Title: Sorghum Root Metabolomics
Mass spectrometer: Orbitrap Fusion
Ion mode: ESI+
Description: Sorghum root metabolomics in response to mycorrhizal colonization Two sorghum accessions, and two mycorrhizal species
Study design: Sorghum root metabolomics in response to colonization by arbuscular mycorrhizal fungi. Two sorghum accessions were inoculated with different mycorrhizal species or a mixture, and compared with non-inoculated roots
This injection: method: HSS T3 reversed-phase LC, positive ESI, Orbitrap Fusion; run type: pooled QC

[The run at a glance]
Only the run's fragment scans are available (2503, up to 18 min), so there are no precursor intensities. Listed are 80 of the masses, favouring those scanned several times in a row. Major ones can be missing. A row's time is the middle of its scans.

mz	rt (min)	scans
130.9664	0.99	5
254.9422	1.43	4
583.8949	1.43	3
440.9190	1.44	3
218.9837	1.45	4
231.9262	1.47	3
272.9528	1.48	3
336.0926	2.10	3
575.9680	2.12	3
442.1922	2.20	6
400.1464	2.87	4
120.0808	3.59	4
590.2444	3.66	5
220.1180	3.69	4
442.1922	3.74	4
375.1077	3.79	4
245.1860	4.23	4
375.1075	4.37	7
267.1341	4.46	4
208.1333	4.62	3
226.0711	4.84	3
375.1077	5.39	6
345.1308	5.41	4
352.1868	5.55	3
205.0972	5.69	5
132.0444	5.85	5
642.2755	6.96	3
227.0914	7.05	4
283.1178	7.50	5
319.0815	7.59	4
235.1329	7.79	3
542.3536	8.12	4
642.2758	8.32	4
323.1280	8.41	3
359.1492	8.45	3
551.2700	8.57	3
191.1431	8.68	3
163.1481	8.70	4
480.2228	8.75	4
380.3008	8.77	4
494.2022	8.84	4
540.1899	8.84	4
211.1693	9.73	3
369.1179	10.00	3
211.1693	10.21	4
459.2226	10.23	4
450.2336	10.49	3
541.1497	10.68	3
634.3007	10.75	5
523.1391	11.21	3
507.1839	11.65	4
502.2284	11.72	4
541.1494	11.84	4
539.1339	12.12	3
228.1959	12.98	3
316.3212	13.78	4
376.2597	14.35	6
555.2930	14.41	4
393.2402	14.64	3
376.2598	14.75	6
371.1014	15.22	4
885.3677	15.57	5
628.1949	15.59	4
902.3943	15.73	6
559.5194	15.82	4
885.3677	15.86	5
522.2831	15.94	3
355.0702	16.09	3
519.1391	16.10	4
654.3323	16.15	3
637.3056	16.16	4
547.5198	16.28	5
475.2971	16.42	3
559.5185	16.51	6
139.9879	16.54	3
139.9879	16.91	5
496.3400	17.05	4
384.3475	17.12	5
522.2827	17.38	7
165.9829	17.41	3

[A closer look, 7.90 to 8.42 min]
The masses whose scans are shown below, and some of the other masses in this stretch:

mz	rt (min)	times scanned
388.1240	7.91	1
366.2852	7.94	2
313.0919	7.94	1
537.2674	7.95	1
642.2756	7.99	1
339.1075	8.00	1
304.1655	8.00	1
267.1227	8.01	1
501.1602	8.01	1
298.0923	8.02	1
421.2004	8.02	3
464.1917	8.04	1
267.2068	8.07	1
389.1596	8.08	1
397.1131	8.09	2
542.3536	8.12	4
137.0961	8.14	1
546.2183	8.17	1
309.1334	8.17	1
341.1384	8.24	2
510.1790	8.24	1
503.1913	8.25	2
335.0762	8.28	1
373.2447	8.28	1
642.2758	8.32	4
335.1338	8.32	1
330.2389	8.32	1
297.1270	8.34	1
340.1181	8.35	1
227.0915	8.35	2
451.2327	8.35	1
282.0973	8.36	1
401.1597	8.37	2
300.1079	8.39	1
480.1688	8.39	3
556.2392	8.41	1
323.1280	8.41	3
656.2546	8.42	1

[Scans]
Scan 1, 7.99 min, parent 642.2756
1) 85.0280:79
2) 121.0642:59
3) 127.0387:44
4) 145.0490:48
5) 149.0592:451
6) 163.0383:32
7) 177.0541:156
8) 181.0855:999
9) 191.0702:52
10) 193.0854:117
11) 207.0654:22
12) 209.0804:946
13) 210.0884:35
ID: C30H44NO14+; most likely C30H40O14 as [M+NH4]+. No structure assigned. Confidence 0.99.
Assigned peaks: 85.0280: C4H5O2+; 121.0642: C8H9O+; 127.0387: C6H7O3+; 145.0490: C6H9O4+; 149.0592: C9H9O2+; 177.0541: C10H9O3+; 181.0855: C10H13O3+; 191.0702: C11H11O3+; 193.0854: C11H13O3+; 209.0804: C11H13O4+

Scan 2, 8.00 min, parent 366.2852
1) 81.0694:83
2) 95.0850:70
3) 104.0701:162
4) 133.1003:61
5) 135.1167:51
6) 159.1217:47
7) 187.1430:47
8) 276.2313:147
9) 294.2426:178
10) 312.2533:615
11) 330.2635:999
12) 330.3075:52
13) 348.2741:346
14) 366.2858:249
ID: C18H40NO6+; most likely C18H39NO6 as [M+H]+. No structure assigned. Confidence 0.94.
Assigned peaks: 81.0694: C6H9+; 95.0850: C7H11+; 104.0701: C4H10NO2+; 133.1003: C10H13+; 135.1167: C10H15+; 276.2313: C18H30NO+; 294.2426: C18H32NO2+; 330.2635: C18H36NO4+ (loss of 2 H2O); 348.2741: C18H38NO5+ (loss of H2O); 366.2858: C18H40NO6+ precursor

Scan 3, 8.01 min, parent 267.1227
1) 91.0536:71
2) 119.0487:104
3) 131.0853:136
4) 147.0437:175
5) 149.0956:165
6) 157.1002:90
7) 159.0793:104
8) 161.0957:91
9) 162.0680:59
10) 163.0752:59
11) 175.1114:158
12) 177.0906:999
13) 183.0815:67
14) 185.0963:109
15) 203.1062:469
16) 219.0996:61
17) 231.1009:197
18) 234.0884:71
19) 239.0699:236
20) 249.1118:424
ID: C14H19O5+; most likely C14H18O5 as [M+H]+. No structure assigned. Confidence 0.87.
Assigned peaks: 91.0536: C7H7+; 119.0487: C8H7O+; 131.0853: C10H11+; 147.0437: C9H7O2+; 149.0956: C10H13O+; 157.1002: C12H13+; 159.0793: C11H11O+; 161.0957: C11H13O+; 163.0752: C10H11O2+; 175.1114: C12H15O+ (loss of C2H4O4); 177.0906: C11H13O2+ (loss of C3H6O3); 185.0963: C13H13O+; 203.1062: C13H15O2+ (loss of CH2O2 + H2O); 231.1009: C14H15O3+ (loss of 2 H2O); 249.1118: C14H17O4+ (loss of H2O)

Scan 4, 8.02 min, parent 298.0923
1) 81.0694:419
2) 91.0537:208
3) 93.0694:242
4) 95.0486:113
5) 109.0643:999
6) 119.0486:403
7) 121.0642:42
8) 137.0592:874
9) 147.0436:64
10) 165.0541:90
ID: The ion is C13H16NO7+. Confidence 0.99. Class: Carboxylic acids and derivatives.
Assigned peaks: 81.0694: C6H9+; 91.0537: C7H7+; 93.0694: C7H9+; 95.0486: C6H7O+; 109.0643: C7H9O+; 119.0486: C8H7O+; 121.0642: C8H9O+; 137.0592: C8H9O2+; 147.0436: C9H7O2+; 165.0541: C9H9O3+

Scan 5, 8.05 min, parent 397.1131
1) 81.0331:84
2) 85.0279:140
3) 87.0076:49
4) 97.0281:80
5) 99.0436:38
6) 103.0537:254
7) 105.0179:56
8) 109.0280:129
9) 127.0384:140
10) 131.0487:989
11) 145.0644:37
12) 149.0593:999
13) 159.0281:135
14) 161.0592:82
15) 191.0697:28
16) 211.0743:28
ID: The ion is C18H21O10+. Confidence 1.00.
Assigned peaks: 81.0331: C5H5O+; 85.0279: C4H5O2+; 87.0076: C3H3O3+; 97.0281: C5H5O2+; 103.0537: C8H7+; 105.0179: C3H5O4+; 109.0280: C6H5O2+; 127.0384: C6H7O3+; 131.0487: C9H7O+; 149.0593: C9H9O2+; 159.0281: C6H7O5+; 161.0592: C10H9O2+

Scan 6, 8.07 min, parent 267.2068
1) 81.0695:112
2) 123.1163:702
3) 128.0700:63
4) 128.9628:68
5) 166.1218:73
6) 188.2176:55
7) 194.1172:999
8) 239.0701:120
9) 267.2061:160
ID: The ion is C15H27N2O2+. Confidence 0.99.
Assigned peaks: 81.0695: C6H9+; 123.1163: C9H15+; 128.0700: C6H10NO2+; 166.1218: C10H16NO+; 194.1172: C11H16NO2+ (loss of C4H11N); 267.2061: C15H27N2O2+ precursor

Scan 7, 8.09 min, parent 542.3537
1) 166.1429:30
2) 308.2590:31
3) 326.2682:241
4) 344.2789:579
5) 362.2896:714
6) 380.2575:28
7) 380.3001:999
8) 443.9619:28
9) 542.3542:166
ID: C25H52NO11+; most likely C25H51NO11 as [M+H]+. No structure assigned. Confidence 0.93.
Assigned peaks: 344.2789: C19H38NO4+; 362.2896: C19H40NO5+; 380.3001: C19H42NO6+; 542.3542: C25H52NO11+ precursor

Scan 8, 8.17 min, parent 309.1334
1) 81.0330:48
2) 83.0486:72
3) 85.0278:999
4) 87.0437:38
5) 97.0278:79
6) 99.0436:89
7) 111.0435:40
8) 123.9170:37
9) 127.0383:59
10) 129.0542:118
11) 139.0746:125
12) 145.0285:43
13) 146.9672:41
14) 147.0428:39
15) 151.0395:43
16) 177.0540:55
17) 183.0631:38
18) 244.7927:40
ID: The ion is C16H21O6+. Confidence 0.97.
Assigned peaks: 81.0330: C5H5O+; 83.0486: C5H7O+; 85.0278: C4H5O2+; 97.0278: C5H5O2+; 99.0436: C5H7O2+; 127.0383: C6H7O3+; 129.0542: C6H9O3+; 139.0746: C8H11O2+; 145.0285: C9H5O2+; 177.0540: C10H9O3+

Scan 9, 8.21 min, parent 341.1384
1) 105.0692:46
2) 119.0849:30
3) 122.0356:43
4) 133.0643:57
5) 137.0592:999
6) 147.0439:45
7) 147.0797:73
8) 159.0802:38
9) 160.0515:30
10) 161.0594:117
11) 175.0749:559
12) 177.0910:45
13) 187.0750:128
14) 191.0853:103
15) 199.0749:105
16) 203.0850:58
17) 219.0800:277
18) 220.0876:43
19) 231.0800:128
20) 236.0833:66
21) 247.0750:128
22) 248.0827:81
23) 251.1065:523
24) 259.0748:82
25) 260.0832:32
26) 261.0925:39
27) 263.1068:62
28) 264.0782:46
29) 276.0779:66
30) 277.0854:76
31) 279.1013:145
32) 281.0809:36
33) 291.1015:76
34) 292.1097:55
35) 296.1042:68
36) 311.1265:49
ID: The ion is C20H21O5+. Confidence 1.00.
Assigned peaks: 105.0692: C8H9+; 133.0643: C9H9O+; 137.0592: C8H9O2+; 147.0439: C9H7O2+; 147.0797: C10H11O+; 161.0594: C10H9O2+; 175.0749: C11H11O2+; 177.0910: C11H13O2+; 187.0750: C12H11O2+; 191.0853: C15H11+; 199.0749: C13H11O2+; 203.0850: C16H11+; 219.0800: C16H11O+; 231.0800: C17H11O+; 247.0750: C17H11O2+; 251.1065: C17H15O2+ (loss of C3H6O3); 259.0748: C18H11O2+; 277.0854: C18H13O3+; 279.1013: C18H15O3+ (loss of C2H6O2); 311.1265: C19H19O4+ (loss of CH2O)
Structure candidates for C20H22O6 [M+H-H2O]+, most likely first: 0.10 Dehydrodiconiferyl alcohol, COc1cc(C2Oc3c(OC)cc(C=CCO)cc3C2CO)ccc1O; 0.03 COc1cc(C2Oc3cc(C=CCO)cc(OC)c3C2CO)ccc1O; 0.87 none of these

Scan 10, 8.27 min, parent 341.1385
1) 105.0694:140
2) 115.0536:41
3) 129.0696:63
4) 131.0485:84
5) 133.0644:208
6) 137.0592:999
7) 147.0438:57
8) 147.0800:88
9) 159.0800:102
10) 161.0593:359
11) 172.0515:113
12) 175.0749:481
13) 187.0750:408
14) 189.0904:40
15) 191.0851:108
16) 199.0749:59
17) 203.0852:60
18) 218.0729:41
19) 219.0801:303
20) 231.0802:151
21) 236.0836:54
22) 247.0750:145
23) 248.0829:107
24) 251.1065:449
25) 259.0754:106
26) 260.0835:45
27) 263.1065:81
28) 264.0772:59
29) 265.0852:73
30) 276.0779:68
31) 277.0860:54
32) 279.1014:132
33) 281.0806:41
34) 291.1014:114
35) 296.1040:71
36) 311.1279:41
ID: The ion is C20H21O5+. Confidence 1.00.
Assigned peaks: 105.0694: C8H9+; 115.0536: C9H7+; 129.0696: C10H9+; 131.0485: C9H7O+; 133.0644: C9H9O+; 137.0592: C8H9O2+; 147.0438: C9H7O2+; 147.0800: C10H11O+; 159.0800: C11H11O+; 161.0593: C10H9O2+; 172.0515: C11H8O2+•; 175.0749: C11H11O2+; 187.0750: C12H11O2+; 191.0851: C15H11+; 199.0749: C13H11O2+; 203.0852: C16H11+; 219.0801: C16H11O+; 231.0802: C17H11O+; 247.0750: C17H11O2+; 248.0829: C17H12O2+•; 251.1065: C17H15O2+ (loss of C3H6O3); 263.1065: C18H15O2+ (loss of C2H6O3); 265.0852: C17H13O3+ (loss of C3H8O2); 279.1014: C18H15O3+ (loss of C2H6O2); 281.0806: C17H13O4+ (loss of C3H8O); 291.1014: C19H15O3+
Structure candidates for C20H22O6 [M+H-H2O]+, most likely first: 0.10 Dehydrodiconiferyl alcohol, COc1cc(C2Oc3c(OC)cc(C=CCO)cc3C2CO)ccc1O; 0.03 COc1cc(C2Oc3cc(C=CCO)cc(OC)c3C2CO)ccc1O; 0.87 none of these

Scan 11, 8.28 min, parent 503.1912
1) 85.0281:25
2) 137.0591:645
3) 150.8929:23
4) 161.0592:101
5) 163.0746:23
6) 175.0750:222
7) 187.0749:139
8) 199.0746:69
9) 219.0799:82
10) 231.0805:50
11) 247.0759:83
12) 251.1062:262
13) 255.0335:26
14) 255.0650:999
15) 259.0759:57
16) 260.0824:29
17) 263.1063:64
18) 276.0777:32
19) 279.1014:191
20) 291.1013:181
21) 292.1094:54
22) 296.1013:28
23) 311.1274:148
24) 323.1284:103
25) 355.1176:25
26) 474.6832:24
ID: The ion is C26H31O10+. Confidence 1.00.
Assigned peaks: 137.0591: C8H9O2+; 161.0592: C10H9O2+; 175.0750: C11H11O2+; 187.0749: C12H11O2+; 199.0746: C13H11O2+; 219.0799: C16H11O+; 231.0805: C17H11O+; 251.1062: C17H15O2+; 255.0650: C15H11O4+; 263.1063: C18H15O2+; 279.1014: C18H15O3+; 291.1013: C19H15O3+; 311.1274: C19H19O4+

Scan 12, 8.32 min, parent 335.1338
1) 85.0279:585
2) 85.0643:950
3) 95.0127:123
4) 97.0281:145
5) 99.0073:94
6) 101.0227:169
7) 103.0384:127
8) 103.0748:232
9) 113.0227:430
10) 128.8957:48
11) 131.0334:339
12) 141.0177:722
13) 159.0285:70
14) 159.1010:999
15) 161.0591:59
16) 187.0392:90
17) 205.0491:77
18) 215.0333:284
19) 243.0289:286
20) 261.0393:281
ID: The ion is C14H23O9+. Confidence 0.98.
Assigned peaks: 85.0279: C4H5O2+; 85.0643: C5H9O+; 95.0127: C5H3O2+; 97.0281: C5H5O2+; 99.0073: C4H3O3+; 101.0227: C4H5O3+; 103.0384: C4H7O3+; 103.0748: C5H11O2+; 113.0227: C5H5O3+; 131.0334: C5H7O4+; 141.0177: C6H5O4+; 159.0285: C6H7O5+; 159.1010: C8H15O3+; 161.0591: C10H9O2+; 187.0392: C11H7O3+; 205.0491: C11H9O4+

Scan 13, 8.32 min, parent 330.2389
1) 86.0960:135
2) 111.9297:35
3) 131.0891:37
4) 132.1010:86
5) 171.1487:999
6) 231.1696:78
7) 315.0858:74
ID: C16H32N3O4+; most likely C16H31N3O4 as [M+H]+. No structure assigned. Confidence 0.95.
Assigned peaks: 86.0960: C5H12N+; 132.1010: C6H14NO2+; 171.1487: C9H19N2O+; 231.1696: C11H23N2O3+ (loss of C5H9NO)
Structure candidates for C16H31N3O4 [M+H]+, most likely first: 0.25 Val-Val-Ile, CCC(C)C(NC(=O)C(NC(=O)C(N)C(C)C)C(C)C)C(=O)O; 0.16 Val-Val-Leu, CC(C)CC(NC(=O)C(NC(=O)C(N)C(C)C)C(C)C)C(=O)O; 0.59 none of these

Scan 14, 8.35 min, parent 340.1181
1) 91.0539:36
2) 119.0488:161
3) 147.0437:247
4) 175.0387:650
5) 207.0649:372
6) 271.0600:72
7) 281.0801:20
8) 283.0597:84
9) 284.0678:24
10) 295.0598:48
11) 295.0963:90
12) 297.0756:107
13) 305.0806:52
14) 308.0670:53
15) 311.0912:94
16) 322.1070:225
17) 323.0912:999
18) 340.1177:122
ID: C19H18NO5+; most likely C19H17NO5 as [M+H]+. No structure assigned. Confidence 0.97.
Assigned peaks: 119.0488: C8H7O+; 147.0437: C9H7O2+; 175.0387: C10H7O3+; 207.0649: C11H11O4+; 271.0600: C15H11O5+ (loss of C4H7N); 283.0597: C16H11O5+ (loss of C3H7N); 295.0598: C17H11O5+ (loss of C2H7N); 295.0963: C18H15O4+ (loss of CH3NO); 297.0756: C17H13O5+ (loss of C2H5N); 305.0806: C19H13O4+ (loss of H2O + NH3); 311.0912: C18H15O5+ (loss of CH3N); 322.1070: C19H16NO4+ (loss of H2O); 323.0912: C19H15O5+ (loss of NH3); 340.1177: C19H18NO5+ precursor

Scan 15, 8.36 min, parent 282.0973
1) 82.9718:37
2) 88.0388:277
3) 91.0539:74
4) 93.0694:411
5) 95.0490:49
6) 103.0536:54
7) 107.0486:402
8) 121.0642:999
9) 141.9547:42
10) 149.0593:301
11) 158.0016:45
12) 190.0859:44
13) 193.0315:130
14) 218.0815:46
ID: C13H16NO6+; most likely C13H15NO6 as [M+H]+. No structure assigned. Confidence 0.98. Class: Carboxylic acids and derivatives.
Assigned peaks: 88.0388: C3H6NO2+; 91.0539: C7H7+; 93.0694: C7H9+; 95.0490: C6H7O+; 103.0536: C8H7+; 107.0486: C7H7O+; 121.0642: C8H9O+; 149.0593: C9H9O2+; 190.0859: C11H12NO2+ (loss of C2H4O4)

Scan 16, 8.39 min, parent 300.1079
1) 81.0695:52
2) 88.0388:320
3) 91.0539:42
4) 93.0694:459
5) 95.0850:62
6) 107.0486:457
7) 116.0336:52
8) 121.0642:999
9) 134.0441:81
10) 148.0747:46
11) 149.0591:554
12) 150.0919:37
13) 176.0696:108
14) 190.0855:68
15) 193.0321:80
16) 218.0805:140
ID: The ion is C13H18NO7+. Confidence 0.99. Class: Carboxylic acids and derivatives.
Assigned peaks: 81.0695: C6H9+; 88.0388: C3H6NO2+; 91.0539: C7H7+; 93.0694: C7H9+; 95.0850: C7H11+; 107.0486: C7H7O+; 116.0336: C4H6NO3+; 121.0642: C8H9O+; 134.0441: C4H8NO4+; 148.0747: C9H10NO+; 149.0591: C9H9O2+; 176.0696: C10H10NO2+; 190.0855: C11H12NO2+; 218.0805: C12H12NO3+

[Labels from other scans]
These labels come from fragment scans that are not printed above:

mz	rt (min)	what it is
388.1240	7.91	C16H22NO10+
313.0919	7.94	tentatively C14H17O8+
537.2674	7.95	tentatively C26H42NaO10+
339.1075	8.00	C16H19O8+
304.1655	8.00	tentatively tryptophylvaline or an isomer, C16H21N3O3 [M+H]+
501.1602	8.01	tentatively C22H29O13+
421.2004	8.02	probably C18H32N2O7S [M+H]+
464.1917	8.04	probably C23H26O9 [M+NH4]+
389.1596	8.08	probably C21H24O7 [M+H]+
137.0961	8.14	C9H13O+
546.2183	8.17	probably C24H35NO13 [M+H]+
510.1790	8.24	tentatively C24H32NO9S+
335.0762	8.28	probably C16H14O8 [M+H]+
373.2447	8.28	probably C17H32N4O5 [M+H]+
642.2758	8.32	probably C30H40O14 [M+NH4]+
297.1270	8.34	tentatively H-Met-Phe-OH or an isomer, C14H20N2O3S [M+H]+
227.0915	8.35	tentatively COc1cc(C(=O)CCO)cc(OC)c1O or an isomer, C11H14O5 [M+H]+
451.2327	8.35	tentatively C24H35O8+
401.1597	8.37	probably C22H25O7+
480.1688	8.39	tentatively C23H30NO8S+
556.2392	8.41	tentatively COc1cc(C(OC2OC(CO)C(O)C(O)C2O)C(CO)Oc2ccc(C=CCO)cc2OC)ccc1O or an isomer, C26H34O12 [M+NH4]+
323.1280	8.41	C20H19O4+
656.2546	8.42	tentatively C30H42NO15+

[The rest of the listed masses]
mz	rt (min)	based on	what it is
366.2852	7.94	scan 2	probably C18H39NO6 [M+H]+
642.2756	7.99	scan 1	probably C30H40O14 [M+NH4]+
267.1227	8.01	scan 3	probably C14H18O5 [M+H]+
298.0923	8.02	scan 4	C13H16NO7+
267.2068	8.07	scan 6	C15H27N2O2+
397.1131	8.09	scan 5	C18H21O10+
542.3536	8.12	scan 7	probably C25H51NO11 [M+H]+
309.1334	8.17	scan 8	C16H21O6+
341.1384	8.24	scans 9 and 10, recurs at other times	C20H21O5+ (perhaps background, or a peak's tail)
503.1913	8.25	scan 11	C26H31O10+
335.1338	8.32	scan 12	C14H23O9+
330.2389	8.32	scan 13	probably C16H31N3O4 [M+H]+
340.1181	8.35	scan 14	probably C19H17NO5 [M+H]+
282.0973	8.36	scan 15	probably C13H15NO6 [M+H]+
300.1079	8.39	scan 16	C13H18NO7+